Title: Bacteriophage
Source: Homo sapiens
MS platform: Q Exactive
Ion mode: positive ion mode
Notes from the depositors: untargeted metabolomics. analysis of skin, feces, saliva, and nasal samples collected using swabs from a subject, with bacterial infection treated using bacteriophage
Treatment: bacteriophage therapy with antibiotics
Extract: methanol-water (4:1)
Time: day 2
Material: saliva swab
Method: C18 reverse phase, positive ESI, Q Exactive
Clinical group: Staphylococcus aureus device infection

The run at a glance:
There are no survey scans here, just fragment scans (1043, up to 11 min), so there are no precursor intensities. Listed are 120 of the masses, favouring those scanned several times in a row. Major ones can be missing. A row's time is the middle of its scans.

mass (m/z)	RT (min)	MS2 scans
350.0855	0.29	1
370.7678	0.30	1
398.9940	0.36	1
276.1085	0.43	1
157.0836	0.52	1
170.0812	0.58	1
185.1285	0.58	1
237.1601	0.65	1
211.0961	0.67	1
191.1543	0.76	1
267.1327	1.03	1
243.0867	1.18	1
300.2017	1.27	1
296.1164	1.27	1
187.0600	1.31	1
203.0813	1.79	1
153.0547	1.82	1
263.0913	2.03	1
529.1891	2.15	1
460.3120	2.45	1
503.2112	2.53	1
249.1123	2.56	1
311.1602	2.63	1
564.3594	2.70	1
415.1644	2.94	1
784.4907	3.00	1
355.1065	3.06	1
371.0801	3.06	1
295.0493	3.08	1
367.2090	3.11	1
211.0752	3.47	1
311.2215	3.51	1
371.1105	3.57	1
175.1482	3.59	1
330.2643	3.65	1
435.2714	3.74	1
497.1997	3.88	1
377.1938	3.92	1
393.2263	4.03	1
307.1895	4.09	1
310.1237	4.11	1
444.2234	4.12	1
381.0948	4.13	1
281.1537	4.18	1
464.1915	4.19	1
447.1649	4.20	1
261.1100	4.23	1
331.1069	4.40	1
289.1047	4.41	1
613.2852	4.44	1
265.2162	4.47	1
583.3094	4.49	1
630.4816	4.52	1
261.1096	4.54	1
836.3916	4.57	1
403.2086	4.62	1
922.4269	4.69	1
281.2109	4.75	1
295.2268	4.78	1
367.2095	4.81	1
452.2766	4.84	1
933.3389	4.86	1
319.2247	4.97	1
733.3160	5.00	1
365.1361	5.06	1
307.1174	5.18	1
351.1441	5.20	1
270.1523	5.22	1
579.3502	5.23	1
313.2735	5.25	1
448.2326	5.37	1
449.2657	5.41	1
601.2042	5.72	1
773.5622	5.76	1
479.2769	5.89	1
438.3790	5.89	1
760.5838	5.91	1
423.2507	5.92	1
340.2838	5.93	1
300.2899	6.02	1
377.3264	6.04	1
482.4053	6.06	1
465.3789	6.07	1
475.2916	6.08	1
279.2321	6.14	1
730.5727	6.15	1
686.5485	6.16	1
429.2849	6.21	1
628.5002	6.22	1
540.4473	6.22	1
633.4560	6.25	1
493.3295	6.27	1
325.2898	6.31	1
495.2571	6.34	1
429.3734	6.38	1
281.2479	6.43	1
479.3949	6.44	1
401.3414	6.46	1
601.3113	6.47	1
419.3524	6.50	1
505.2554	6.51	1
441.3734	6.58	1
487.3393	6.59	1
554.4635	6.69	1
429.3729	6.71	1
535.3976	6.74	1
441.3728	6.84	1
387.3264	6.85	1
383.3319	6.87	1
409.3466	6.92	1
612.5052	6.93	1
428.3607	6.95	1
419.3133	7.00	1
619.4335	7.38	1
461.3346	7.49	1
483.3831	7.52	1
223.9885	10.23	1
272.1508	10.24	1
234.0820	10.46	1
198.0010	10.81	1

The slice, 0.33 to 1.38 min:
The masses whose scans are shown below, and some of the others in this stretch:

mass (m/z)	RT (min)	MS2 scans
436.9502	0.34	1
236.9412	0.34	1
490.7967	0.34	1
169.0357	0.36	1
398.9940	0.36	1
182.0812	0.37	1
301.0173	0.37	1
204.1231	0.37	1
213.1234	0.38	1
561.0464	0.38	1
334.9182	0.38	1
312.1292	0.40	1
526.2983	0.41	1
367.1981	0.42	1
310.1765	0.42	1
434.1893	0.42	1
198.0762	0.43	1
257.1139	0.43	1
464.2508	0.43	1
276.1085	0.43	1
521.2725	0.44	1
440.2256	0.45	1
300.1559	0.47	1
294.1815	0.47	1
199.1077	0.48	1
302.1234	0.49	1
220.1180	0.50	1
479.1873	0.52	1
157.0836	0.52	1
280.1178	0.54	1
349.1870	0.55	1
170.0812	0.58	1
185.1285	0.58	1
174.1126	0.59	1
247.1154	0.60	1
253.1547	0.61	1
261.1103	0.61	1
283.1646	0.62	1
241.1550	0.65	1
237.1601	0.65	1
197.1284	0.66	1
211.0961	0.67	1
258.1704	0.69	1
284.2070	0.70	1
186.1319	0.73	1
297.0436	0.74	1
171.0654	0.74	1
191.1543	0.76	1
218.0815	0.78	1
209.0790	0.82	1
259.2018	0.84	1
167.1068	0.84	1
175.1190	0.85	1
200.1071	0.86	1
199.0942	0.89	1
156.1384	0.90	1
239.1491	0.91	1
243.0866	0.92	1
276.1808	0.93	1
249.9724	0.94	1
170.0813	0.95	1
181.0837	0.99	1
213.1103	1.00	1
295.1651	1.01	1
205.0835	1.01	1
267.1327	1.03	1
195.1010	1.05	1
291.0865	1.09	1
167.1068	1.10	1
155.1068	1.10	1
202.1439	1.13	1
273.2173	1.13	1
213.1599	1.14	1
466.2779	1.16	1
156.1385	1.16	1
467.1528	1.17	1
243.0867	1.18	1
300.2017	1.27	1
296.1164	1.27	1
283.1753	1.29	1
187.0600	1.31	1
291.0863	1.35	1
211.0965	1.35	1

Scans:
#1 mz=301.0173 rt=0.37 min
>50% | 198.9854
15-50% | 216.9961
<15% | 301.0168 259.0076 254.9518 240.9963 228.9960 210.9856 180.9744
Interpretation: Reads as inorganic or metal-containing ion. A better scan would help confirm this. Estimated probability 0.54.

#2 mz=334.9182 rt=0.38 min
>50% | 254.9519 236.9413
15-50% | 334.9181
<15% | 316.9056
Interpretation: Reads as inorganic or metal-containing ion. Estimated probability 0.80.

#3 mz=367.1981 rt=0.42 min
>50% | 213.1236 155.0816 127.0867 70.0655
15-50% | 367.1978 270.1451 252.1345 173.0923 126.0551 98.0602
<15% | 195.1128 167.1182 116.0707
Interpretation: Tentatively NCC(=O)N1CCCC1C(=O)N1CCCC1C(=O)N1CCCC1C(=O)O or a related isomer (C17H26N4O5, [M+H]+). Estimated probability 0.64. Class: Polypeptides.
Assigned peaks: 367.1978 C17H27N4O5+ (precursor); 270.1451 C12H20N3O4+ (loss of C5H7NO); 252.1345 C12H18N3O3+; 213.1236 C10H17N2O3+; 195.1128 C10H15N2O2+; 173.0923 C7H13N2O3+; 167.1182 C9H15N2O+; 155.0816 C7H11N2O2+; 127.0867 C6H11N2O+; 126.0551 C6H8NO2+; 116.0707 C5H10NO2+; 98.0602 C5H8NO+; 70.0655 C4H8N+

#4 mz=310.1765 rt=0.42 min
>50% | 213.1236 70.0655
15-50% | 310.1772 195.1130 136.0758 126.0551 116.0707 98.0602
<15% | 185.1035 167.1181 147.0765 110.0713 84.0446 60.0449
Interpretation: Likely Pro-Pro-Pro, O=C(O)C1CCCN1C(=O)C1CCCN1C(=O)C1CCCN1 or a close isomer (C15H23N3O4, [M+H]+). Estimated probability 0.76. Class: Polypeptides.
Assigned peaks: 310.1772 C15H24N3O4+ (precursor); 213.1236 C10H17N2O3+ (loss of C5H7NO); 195.1130 C10H15N2O2+; 167.1181 C9H15N2O+; 147.0765 C5H11N2O3+; 136.0758 C8H10NO+; 126.0551 C6H8NO2+; 116.0707 C5H10NO2+; 110.0713 C5H8N3+; 98.0602 C5H8NO+; 84.0446 C4H6NO+; 70.0655 C4H8N+; 60.0449 C2H6NO+

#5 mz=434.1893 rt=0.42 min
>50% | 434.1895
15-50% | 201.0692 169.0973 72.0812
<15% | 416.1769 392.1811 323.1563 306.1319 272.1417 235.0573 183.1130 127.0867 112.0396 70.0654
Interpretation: Ion C17H32N5O4S2+, likely [M+H]+ of C17H31N5O4S2; structure open. Estimated probability 0.85.
Assigned peaks: 434.1895 C17H32N5O4S2+ (precursor); 323.1563 C12H27N4O2S2+; 183.1130 C9H15N2O2+; 169.0973 C8H13N2O2+; 127.0867 C6H11N2O+; 112.0396 C5H6NO2+; 72.0812 C4H10N+; 70.0654 C4H8N+

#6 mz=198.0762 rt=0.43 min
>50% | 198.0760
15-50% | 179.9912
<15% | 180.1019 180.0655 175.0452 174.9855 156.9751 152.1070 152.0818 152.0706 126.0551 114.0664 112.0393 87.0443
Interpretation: The ion is C9H12NO4+.

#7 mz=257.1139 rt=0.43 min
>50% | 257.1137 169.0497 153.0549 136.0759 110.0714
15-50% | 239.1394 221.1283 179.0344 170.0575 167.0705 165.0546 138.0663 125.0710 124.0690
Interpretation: The ion is C11H17N2O5+. A better scan would help confirm this. Estimated probability 0.91.
Assigned peaks: 257.1137 C11H17N2O5+ (precursor); 179.0344 C9H7O4+; 170.0575 C8H10O4+•; 169.0497 C8H9O4+ (loss of C3H8N2O); 167.0705 C9H11O3+ (loss of C2H6N2O2); 165.0546 C9H9O3+ (loss of C2H8N2O2); 153.0549 C8H9O3+; 136.0759 C8H10NO+; 125.0710 C6H9N2O+
Ranked candidates for C11H16N2O5 [M+H]+: 32% 1-(beta-Ribofuranosyl)-1,4-dihydronicotinamide, NC(=O)C1=CN(C2OC(CO)C(O)C2O)C=CC1; 9% NC(=O)C1=CN(C2OC(CO)C(O)C2O)CC=C1; 4% NC(=O)C1=CC=CN(C2OC(CO)C(O)C2O)C1; 55% other

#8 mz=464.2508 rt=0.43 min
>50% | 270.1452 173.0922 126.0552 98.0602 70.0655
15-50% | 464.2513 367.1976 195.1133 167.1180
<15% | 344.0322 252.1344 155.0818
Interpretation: Likely O=C(O)CNC(=O)C1CCCN1C(=O)C1CCCN1C(=O)C1CCCN1C(=O)C1CCCN1 or a close isomer (C22H33N5O6, [M+H]+). Estimated probability 0.74. Class: Polypeptides.
Assigned peaks: 464.2513 C22H34N5O6+ (precursor); 367.1976 C17H27N4O5+ (loss of C5H7NO); 270.1452 C12H20N3O4+; 252.1344 C12H18N3O3+; 195.1133 C10H15N2O2+; 173.0922 C7H13N2O3+; 167.1180 C9H15N2O+; 155.0818 C7H11N2O2+; 126.0552 C6H8NO2+; 98.0602 C5H8NO+; 70.0655 C4H8N+

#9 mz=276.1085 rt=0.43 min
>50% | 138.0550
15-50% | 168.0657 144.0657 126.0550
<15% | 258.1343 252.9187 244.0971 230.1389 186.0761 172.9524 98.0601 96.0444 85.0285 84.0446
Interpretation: Tentatively N-Acetylmuramic Acid, CC(=O)NC1C(O)OC(CO)C(O)C1OC(C)C(=O)O or a related isomer (C11H19NO8, [M+H-H2O]+). Estimated probability 0.60.
Assigned peaks: 186.0761 C8H12NO4+ (loss of C3H6O3); 168.0657 C8H10NO3+; 144.0657 C6H10NO3+; 138.0550 C7H8NO2+; 126.0550 C6H8NO2+; 98.0601 C5H8NO+; 96.0444 C5H6NO+; 85.0285 C4H5O2+; 84.0446 C4H6NO+
Ranked candidates: 42% N-Acetylmuramic Acid, CC(=O)NC1C(O)OC(CO)C(O)C1OC(C)C(=O)O as [M+H-H2O]+; 19% CC(O)=NC1C2OCC(O2)C(O)C1OC(C)C(=O)O as [M+H]+; 6% C=CC(=O)N(C(C)=O)C1C(O)OC(CO)C(O)C1O as [M+H]+; 3% CC(=O)N(C(=O)C(C)O)C1C(O)OC(CO)C(O)C1O as [M+H-H2O]+ (in silico); 30% other

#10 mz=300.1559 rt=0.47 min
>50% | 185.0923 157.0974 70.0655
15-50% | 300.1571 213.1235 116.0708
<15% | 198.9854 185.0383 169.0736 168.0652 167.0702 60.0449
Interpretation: Likely Ser-Pro-Pro, NC(CO)C(=O)N1CCCC1C(=O)N1CCCC1C(=O)O or a close isomer (C13H21N3O5, [M+H]+). Estimated probability 0.75.
Assigned peaks: 300.1571 C13H22N3O5+ (precursor); 213.1235 C10H17N2O3+ (loss of C3H5NO2); 185.0923 C8H13N2O3+; 168.0652 C8H10NO3+; 167.0702 C9H11O3+; 157.0974 C7H13N2O2+; 116.0708 C5H10NO2+; 70.0655 C4H8N+; 60.0449 C2H6NO+

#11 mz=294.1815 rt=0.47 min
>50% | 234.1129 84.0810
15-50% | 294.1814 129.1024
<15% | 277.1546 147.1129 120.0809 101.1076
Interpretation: Tentatively Lysylphenylalanine, NCCCCC(N)C(=O)NC(Cc1ccccc1)C(=O)O or a related isomer (C15H23N3O3, [M+H]+). Estimated probability 0.54. Class: Carboxylic acids and derivatives.
Assigned peaks: 294.1814 C15H24N3O3+ (precursor); 277.1546 C15H21N2O3+ (loss of NH3); 234.1129 C13H16NO3+ (loss of C2H8N2); 147.1129 C6H15N2O2+; 129.1024 C6H13N2O+; 120.0809 C8H10N+; 101.1076 C5H13N2+; 84.0810 C5H10N+

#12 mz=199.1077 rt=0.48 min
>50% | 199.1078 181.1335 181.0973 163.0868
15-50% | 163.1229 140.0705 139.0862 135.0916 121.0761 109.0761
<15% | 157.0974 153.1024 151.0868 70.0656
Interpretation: Ion C9H15N2O3+, likely [M+H]+ of C9H14N2O3; structure open. Estimated probability 0.89. Class: Diazines.
Assigned peaks: 199.1078 C9H15N2O3+ (precursor); 181.0973 C9H13N2O2+ (loss of H2O); 163.0868 C9H11N2O+ (loss of 2 H2O); 157.0974 C7H13N2O2+ (loss of C2H2O); 153.1024 C8H13N2O+ (loss of CH2O2); 151.0868 C8H11N2O+ (loss of CH4O2); 140.0705 C7H10NO2+ (loss of C2H5NO); 139.0862 C7H11N2O+ (loss of C2H4O2); 135.0916 C8H11N2+ (loss of CH2O2 + H2O); 121.0761 C7H9N2+ (loss of C2H6O3); 109.0761 C6H9N2+ (loss of C3H6O3); 70.0656 C4H8N+
Ranked candidates for C9H14N2O3 [M+H]+: 25% 2-Methyl-3-(2',3',4'-trihydroxybutyl)pyrazine, Cc1nccnc1CC(O)C(O)CO; 22% 4-(6-methylpyrazin-2-yl)butane-1,2,3-triol, Cc1cncc(CC(O)C(O)CO)n1; 53% other

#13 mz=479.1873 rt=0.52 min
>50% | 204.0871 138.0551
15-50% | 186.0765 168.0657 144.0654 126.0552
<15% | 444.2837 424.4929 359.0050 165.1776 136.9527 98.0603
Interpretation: Likely (NAG)(NAM)-None, CC(=O)NC1C(OC2C(CO)OC(O)C(NC(C)=O)C2OC(C)C(=O)O)OC(CO)C(O)C1O or a close isomer (C19H32N2O13, [M+H-H2O]+). Estimated probability 0.81.
Assigned peaks: 204.0871 C8H14NO5+; 186.0765 C8H12NO4+; 168.0657 C8H10NO3+; 144.0654 C6H10NO3+; 138.0551 C7H8NO2+; 126.0552 C6H8NO2+; 98.0603 C5H8NO+
Ranked candidates: 48% (NAG)(NAM)-None, CC(=O)NC1C(OC2C(CO)OC(O)C(NC(C)=O)C2OC(C)C(=O)O)OC(CO)C(O)C1O as [M+H-H2O]+; 7% (NAG)(anNAM)-None, CC(=O)NC1C(OC2C3COC(O3)C(NC(C)=O)C2OC(C)C(=O)O)OC(CO)C(O)C1O as [M+H]+; 7% beta-MurNAc-(1->4)-GlcpNAc, CC(=O)NC1C(O)OC(CO)C(OC2OC(CO)C(O)C(OC(C)C(=O)O)C2NC(C)=O)C1O as [M+H-H2O]+; 3% CC(=O)NC1C(OC(=O)C(C)OC2C(O)C(CO)OC(O)C2NC(C)=O)OC(CO)C(O)C1O as [M+H-H2O]+; 35% other

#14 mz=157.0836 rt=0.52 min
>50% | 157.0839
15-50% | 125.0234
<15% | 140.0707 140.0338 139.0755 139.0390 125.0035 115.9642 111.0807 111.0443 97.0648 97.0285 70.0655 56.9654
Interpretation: By mass alone: 111.0443 C6H7O2+, 97.0285 C5H5O2+.

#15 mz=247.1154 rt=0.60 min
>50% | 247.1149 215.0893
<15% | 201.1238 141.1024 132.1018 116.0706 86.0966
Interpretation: Losses from the precursor: CH4O to 215.0893. By mass alone: 86.0966 C5H12N+.

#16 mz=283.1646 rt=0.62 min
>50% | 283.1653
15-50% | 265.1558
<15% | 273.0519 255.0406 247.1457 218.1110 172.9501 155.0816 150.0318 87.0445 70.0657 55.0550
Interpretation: By mass alone: 155.0816 C7H11N2O2+, 87.0445 C4H7O2+, 70.0657 C4H8N+.

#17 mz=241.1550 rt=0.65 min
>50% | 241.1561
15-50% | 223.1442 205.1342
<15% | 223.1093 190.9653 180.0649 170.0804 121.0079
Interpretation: Ion C12H21N2O3+, likely [M+H]+ of C12H20N2O3; structure open. Estimated probability 0.80.
Assigned peaks: 241.1561 C12H21N2O3+ (precursor); 223.1442 C12H19N2O2+ (loss of H2O); 205.1342 C12H17N2O+ (loss of 2 H2O); 170.0804 C8H12NO3+ (loss of C4H9N)

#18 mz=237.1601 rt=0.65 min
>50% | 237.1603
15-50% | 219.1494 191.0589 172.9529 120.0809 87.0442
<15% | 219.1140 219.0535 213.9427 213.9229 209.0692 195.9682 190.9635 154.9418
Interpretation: Ion formula probably C13H21N2O2+.

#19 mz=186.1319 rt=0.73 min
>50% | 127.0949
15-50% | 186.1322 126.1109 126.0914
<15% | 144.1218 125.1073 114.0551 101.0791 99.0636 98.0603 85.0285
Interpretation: The ion is C9H17N2O2+. What was isolated is the M+1 isotope of that ion.

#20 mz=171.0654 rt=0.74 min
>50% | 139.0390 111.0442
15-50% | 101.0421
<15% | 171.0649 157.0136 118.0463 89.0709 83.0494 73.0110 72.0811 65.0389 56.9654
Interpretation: Ion formula probably C8H11O4+. This spectrum alone may not be enough to confirm it. Estimated probability 0.81.
Assigned peaks: 171.0649 C8H11O4+ (precursor); 139.0390 C7H7O3+ (loss of CH4O); 111.0442 C6H7O2+ (loss of C2H4O2); 83.0494 C5H7O+ (loss of C3H4O3); 65.0389 C5H5+

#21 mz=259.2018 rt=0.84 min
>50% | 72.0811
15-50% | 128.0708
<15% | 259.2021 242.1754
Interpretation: Ion C13H27N2O3+, likely [M+H]+ of C13H26N2O3; structure open. Estimated probability 0.94.
Assigned peaks: 259.2021 C13H27N2O3+ (precursor); 242.1754 C13H24NO3+ (loss of NH3); 128.0708 C6H10NO2+; 72.0811 C4H10N+

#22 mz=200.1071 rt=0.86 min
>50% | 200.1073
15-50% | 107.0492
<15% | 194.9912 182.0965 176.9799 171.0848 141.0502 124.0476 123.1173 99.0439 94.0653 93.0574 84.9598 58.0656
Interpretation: Ion C13H14NO+, likely [M+H]+ of C13H13NO; structure open. Estimated probability 0.96.
Assigned peaks: 200.1073 C13H14NO+ (precursor); 182.0965 C13H12N+ (loss of H2O); 107.0492 C7H7O+ (loss of C6H7N); 94.0653 C6H8N+; 93.0574 C6H7N+•; 58.0656 C3H8N+
Ranked candidates for C13H13NO [M+H]+: 13% 2-(anilinomethyl)phenol, Oc1ccccc1CNc1ccccc1; 87% other

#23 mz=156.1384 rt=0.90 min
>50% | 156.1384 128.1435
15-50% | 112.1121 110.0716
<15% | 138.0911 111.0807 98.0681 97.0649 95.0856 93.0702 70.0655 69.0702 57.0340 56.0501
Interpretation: Ion C9H18NO+, likely [M+H]+ of C9H17NO; structure open. Estimated probability 0.71.
Assigned peaks: 156.1384 C9H18NO+ (precursor); 128.1435 C8H18N+ (loss of CO); 112.1121 C7H14N+ (loss of C2H4O); 111.0807 C7H11O+ (loss of C2H7N); 97.0649 C6H9O+ (loss of C3H9N); 95.0856 C7H11+ (loss of C2H7NO); 93.0702 C7H9+; 70.0655 C4H8N+ (loss of C5H10O); 69.0702 C5H9+ (loss of C4H9NO); 57.0340 C3H5O+ (loss of C6H13N); 56.0501 C3H6N+

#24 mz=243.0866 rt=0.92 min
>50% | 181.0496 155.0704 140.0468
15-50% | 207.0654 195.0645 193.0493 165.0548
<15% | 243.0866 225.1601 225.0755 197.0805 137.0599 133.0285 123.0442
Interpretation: Ion C11H15O6+, likely [M+H]+ of C11H14O6; structure open. Estimated probability 0.99.
Assigned peaks: 243.0866 C11H15O6+ (precursor); 225.0755 C11H13O5+ (loss of H2O); 207.0654 C11H11O4+ (loss of 2 H2O); 197.0805 C10H13O4+ (loss of CH2O2); 195.0645 C10H11O4+ (loss of CH4O2); 193.0493 C10H9O4+; 181.0496 C9H9O4+ (loss of C2H6O2); 165.0548 C9H9O3+ (loss of C2H6O3); 155.0704 C8H11O3+ (loss of C3H4O3); 140.0468 C7H8O3+•; 137.0599 C8H9O2+; 133.0285 C8H5O2+; 123.0442 C7H7O2+
Ranked candidates for C11H14O6 [M+H]+: 48% 2,3-dihydroxy-1-(4-hydroxy-3,5-dimethoxyphenyl)propan-1-one, COc1cc(C(=O)C(O)CO)cc(OC)c1O; 4% methyl 2-hydroxy-2-(4-hydroxy-3,5-dimethoxyphenyl)acetate, COC(=O)C(O)c1cc(OC)c(O)c(OC)c1; 48% other

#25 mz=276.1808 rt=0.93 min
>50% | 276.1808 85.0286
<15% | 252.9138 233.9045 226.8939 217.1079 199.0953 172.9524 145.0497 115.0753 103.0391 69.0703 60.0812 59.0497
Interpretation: Fragments are those of a acylcarnitine. Mass fits CAR 6:0;O, C13H25NO5, as [M+H]+.
Assigned peaks: 276.1808 C13H26NO5+ (precursor); 217.1079 C10H17O5+ (loss of C3H9N); 145.0497 C6H9O4+; 115.0753 C6H11O2+; 103.0391 C4H7O3+; 85.0286 C4H5O2+; 69.0703 C5H9+; 60.0812 C3H10N+; 59.0497 C3H7O+

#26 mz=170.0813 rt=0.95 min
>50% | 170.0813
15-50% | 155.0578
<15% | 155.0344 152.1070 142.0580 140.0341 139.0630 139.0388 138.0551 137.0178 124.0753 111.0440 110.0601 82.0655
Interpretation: Ion C8H12NO3+, likely [M+H]+ of C8H11NO3; structure open. Estimated probability 0.92. Class: Phenols.
Assigned peaks: 170.0813 C8H12NO3+ (precursor); 155.0578 C7H9NO3+•; 140.0341 C6H6NO3+ (loss of C2H6); 139.0630 C7H9NO2+•; 139.0388 C7H7O3+ (loss of CH5N); 138.0551 C7H8NO2+ (loss of CH4O); 124.0753 C7H10NO+ (loss of CH2O2); 111.0440 C6H7O2+ (loss of C2H5NO); 110.0601 C6H8NO+ (loss of C2H4O2); 82.0655 C5H8N+ (loss of C3H4O3)

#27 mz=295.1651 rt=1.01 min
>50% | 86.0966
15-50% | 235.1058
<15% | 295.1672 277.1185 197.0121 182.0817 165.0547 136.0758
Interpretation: Tentatively H-Leu-Tyr-OH, CC(C)CC(N)C(=O)NC(Cc1ccc(O)cc1)C(=O)O or a related isomer (C15H22N2O4, [M+H]+). Estimated probability 0.63. Class: Carboxylic acids and derivatives.
Assigned peaks: 295.1672 C15H23N2O4+ (precursor); 182.0817 C9H12NO3+; 165.0547 C9H9O3+; 136.0758 C8H10NO+; 86.0966 C5H12N+

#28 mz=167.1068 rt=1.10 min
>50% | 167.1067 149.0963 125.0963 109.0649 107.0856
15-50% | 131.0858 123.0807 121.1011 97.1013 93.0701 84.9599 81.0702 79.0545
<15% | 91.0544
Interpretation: The ion is C10H15O2+. Estimated probability 1.00.
Assigned peaks: 167.1067 C10H15O2+ (precursor); 149.0963 C10H13O+ (loss of H2O); 131.0858 C10H11+ (loss of 2 H2O); 125.0963 C8H13O+ (loss of C2H2O); 123.0807 C8H11O+ (loss of C2H4O); 121.1011 C9H13+ (loss of CH2O2); 109.0649 C7H9O+ (loss of C3H6O); 107.0856 C8H11+ (loss of C2H4O2); 97.1013 C7H13+ (loss of C3H2O2); 93.0701 C7H9+ (loss of C3H6O2); 91.0544 C7H7+ (loss of C3H8O2); 81.0702 C6H9+ (loss of C4H6O2); 79.0545 C6H7+ (loss of C4H8O2)

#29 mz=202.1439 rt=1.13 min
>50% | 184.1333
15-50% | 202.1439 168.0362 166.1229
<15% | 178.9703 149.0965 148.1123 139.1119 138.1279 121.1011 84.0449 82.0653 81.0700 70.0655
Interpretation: Ion C10H20NO3+, likely [M+H]+ of C10H19NO3; structure open. Estimated probability 0.79.
Assigned peaks: 202.1439 C10H20NO3+ (precursor); 184.1333 C10H18NO2+ (loss of H2O); 166.1229 C10H16NO+ (loss of 2 H2O); 149.0965 C10H13O+ (loss of 2 H2O + NH3); 148.1123 C10H14N+ (loss of 3 H2O); 139.1119 C9H15O+ (loss of CH5NO2); 138.1279 C9H16N+ (loss of CH2O2 + H2O); 121.1011 C9H13+; 84.0449 C4H6NO+; 82.0653 C5H8N+; 81.0700 C6H9+; 70.0655 C4H8N+
Ranked candidates for C10H19NO3 [M+H]+: 10% 10-amino-9-oxodecanoic acid, NCC(=O)CCCCCCCC(=O)O; 90% other

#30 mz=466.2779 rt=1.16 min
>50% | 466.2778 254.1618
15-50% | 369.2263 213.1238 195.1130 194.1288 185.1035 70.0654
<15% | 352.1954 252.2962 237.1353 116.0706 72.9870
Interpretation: Ion C21H36N7O5+, likely [M+H]+ of C21H35N7O5; structure open. Estimated probability 0.96. Class: Polypeptides.
Assigned peaks: 466.2778 C21H36N7O5+ (precursor); 254.1618 C11H20N5O2+; 237.1353 C11H17N4O2+; 213.1238 C10H17N2O3+; 195.1130 C10H15N2O2+; 194.1288 C10H16N3O+; 185.1035 C7H13N4O2+; 116.0706 C5H10NO2+; 70.0654 C4H8N+
Ranked candidates for C21H35N7O5 [M+H]+: 19% N=C(N)NCCCC(NC(=O)C1CCCN1)C(=O)N1CCCC1C(=O)N1CCCC1C(=O)O (in silico); 3% N=C(N)NCCCC(N)C(=O)N1CCCC1C(=O)N1CCCC1C(=O)N1CCCC1C(=O)O (in silico); 78% other

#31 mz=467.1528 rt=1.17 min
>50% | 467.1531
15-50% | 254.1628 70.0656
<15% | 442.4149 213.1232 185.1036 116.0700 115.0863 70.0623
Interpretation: By mass alone: 115.0863 C5H11N2O+, 70.0656 C4H8N+. Candidate ion formulas, none certain: C18H23N6O9+ 0.12.

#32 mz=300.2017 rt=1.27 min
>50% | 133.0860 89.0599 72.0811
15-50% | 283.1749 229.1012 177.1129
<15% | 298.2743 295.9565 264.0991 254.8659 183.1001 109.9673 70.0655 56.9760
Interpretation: The ion is C12H30NO7+. Estimated probability 1.00. Class: Organooxygen compounds.
Assigned peaks: 283.1749 C12H27O7+ (loss of NH3); 133.0860 C6H13O3+; 89.0599 C4H9O2+

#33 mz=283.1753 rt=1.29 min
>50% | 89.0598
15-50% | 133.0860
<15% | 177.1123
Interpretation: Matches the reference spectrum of Hexaethylene glycol. Formula C12H26O7, ion [M+H]+, structure OCCOCCOCCOCCOCCOCCO. Class: Organooxygen compounds.
Assigned peaks: 177.1123 C8H17O4+ (piece *CCOCCOCCOCCO); 133.0860 C6H13O3+ (piece *CCOCCOCCO); 89.0598 C4H9O2+ (piece *CCOCCO)

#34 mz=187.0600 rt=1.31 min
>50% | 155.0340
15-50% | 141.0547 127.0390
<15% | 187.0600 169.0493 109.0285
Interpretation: Ion C8H11O5+, likely [M+H]+ of C8H10O5; structure open. Estimated probability 0.97.
Assigned peaks: 187.0600 C8H11O5+ (precursor); 169.0493 C8H9O4+ (loss of H2O); 155.0340 C7H7O4+ (loss of CH4O); 141.0547 C7H9O3+ (loss of CH2O2); 127.0390 C6H7O3+ (loss of C2H4O2); 109.0285 C6H5O2+ (loss of C2H6O3)
Ranked candidates for C8H10O5 [M+H]+: 8% 5,6-dimethoxybenzene-1,2,4-triol, COc1c(O)cc(O)c(O)c1OC; 7% 3,6-dimethoxybenzene-1,2,4-triol, COc1cc(O)c(OC)c(O)c1O (in silico); 4% 2,4-dimethoxybenzene-1,3,5-triol, COc1c(O)cc(O)c(OC)c1O; 4% 4R-Talactone B, COC(=O)CC1=C(O)C(=O)OC1C; 77% other

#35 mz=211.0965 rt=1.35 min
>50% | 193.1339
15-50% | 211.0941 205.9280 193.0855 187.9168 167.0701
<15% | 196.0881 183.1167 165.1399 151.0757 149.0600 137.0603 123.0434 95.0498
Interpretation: The ion is C11H15O4+. A better scan would help confirm this.

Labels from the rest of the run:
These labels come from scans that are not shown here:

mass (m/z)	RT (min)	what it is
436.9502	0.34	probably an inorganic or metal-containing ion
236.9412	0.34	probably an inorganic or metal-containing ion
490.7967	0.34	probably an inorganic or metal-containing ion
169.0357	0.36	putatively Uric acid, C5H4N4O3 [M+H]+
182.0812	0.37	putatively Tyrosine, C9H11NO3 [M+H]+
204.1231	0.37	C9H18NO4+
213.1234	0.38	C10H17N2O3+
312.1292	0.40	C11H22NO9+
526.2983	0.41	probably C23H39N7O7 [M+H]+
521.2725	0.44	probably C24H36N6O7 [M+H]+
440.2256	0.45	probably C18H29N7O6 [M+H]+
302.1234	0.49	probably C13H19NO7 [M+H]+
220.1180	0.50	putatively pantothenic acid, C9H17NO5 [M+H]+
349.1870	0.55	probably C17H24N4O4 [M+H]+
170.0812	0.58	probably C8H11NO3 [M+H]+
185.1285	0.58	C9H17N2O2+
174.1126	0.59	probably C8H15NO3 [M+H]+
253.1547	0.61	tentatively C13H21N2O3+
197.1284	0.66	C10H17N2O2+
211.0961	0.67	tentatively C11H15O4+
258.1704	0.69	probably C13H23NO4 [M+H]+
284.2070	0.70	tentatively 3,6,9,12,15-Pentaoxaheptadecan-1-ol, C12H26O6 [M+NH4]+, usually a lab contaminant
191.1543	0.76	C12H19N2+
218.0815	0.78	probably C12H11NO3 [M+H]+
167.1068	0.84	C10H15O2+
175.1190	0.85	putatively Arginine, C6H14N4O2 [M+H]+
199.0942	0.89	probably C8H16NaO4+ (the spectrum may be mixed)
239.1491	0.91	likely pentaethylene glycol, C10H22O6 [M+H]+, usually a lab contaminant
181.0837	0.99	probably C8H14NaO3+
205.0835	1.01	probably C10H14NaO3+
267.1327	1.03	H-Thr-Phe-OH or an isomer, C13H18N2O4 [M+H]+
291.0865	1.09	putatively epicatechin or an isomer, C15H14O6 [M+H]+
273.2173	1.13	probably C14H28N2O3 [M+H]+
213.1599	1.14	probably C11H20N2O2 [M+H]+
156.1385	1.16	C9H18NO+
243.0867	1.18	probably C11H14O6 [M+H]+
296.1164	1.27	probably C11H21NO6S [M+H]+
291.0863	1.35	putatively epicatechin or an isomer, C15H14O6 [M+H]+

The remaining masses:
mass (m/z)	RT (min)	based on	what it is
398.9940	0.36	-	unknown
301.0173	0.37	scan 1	probably an inorganic or metal-containing ion
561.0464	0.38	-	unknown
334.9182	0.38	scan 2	probably an inorganic or metal-containing ion
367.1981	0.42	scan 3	tentatively NCC(=O)N1CCCC1C(=O)N1CCCC1C(=O)N1CCCC1C(=O)O or an isomer, C17H26N4O5 [M+H]+
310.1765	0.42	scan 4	likely Pro-Pro-Pro or an isomer, C15H23N3O4 [M+H]+
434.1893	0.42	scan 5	probably C17H31N5O4S2 [M+H]+
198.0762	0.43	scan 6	probably C9H12NO4+
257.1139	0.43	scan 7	probably C11H17N2O5+
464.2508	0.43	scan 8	likely O=C(O)CNC(=O)C1CCCN1C(=O)C1CCCN1C(=O)C1CCCN1C(=O)C1CCCN1 or an isomer, C22H33N5O6 [M+H]+
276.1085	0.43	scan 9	tentatively N-Acetylmuramic Acid or an isomer, C11H19NO8 [M+H-H2O]+
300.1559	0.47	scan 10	likely Ser-Pro-Pro or an isomer, C13H21N3O5 [M+H]+
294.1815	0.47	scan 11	tentatively Lysylphenylalanine or an isomer, C15H23N3O3 [M+H]+
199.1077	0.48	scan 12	probably C9H14N2O3 [M+H]+
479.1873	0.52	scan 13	likely (NAG)(NAM)-None or an isomer, C19H32N2O13 [M+H-H2O]+
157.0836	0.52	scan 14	unknown
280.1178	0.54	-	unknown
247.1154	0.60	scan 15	unknown
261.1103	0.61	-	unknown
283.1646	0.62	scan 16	unknown
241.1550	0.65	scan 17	probably C12H20N2O3 [M+H]+
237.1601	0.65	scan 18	tentatively C13H21N2O2+
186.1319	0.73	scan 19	perhaps an isotope peak of C9H17N2O2+
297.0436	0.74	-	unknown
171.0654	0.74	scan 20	tentatively C8H11O4+
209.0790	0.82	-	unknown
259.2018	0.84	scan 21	probably C13H26N2O3 [M+H]+
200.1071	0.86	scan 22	probably C13H13NO [M+H]+
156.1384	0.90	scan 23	probably C9H17NO [M+H]+
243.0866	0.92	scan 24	probably C11H14O6 [M+H]+
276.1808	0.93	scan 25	CAR 6:0;O, C13H25NO5 [M+H]+
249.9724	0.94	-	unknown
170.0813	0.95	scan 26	probably C8H11NO3 [M+H]+
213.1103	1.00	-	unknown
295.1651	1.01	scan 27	tentatively H-Leu-Tyr-OH or an isomer, C15H22N2O4 [M+H]+
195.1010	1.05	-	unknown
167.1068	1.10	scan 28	C10H15O2+
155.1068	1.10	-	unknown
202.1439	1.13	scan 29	probably C10H19NO3 [M+H]+
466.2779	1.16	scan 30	probably C21H35N7O5 [M+H]+
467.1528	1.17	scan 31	unknown
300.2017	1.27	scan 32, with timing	probably [M+NH4]+ of the molecule that gives 283.1753 (putatively Hexaethylene glycol), usually a lab contaminant
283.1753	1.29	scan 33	putatively Hexaethylene glycol, C12H26O7 [M+H]+, usually a lab contaminant
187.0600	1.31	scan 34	probably C8H10O5 [M+H]+
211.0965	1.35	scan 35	probably C11H15O4+

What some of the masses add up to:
- At 1.29 min, 2 masses probably come from one molecule, putatively Hexaethylene glycol (C12H26O7), usually a lab contaminant: 283.1753 [M+H]+ and 300.2017 [M+NH4]+.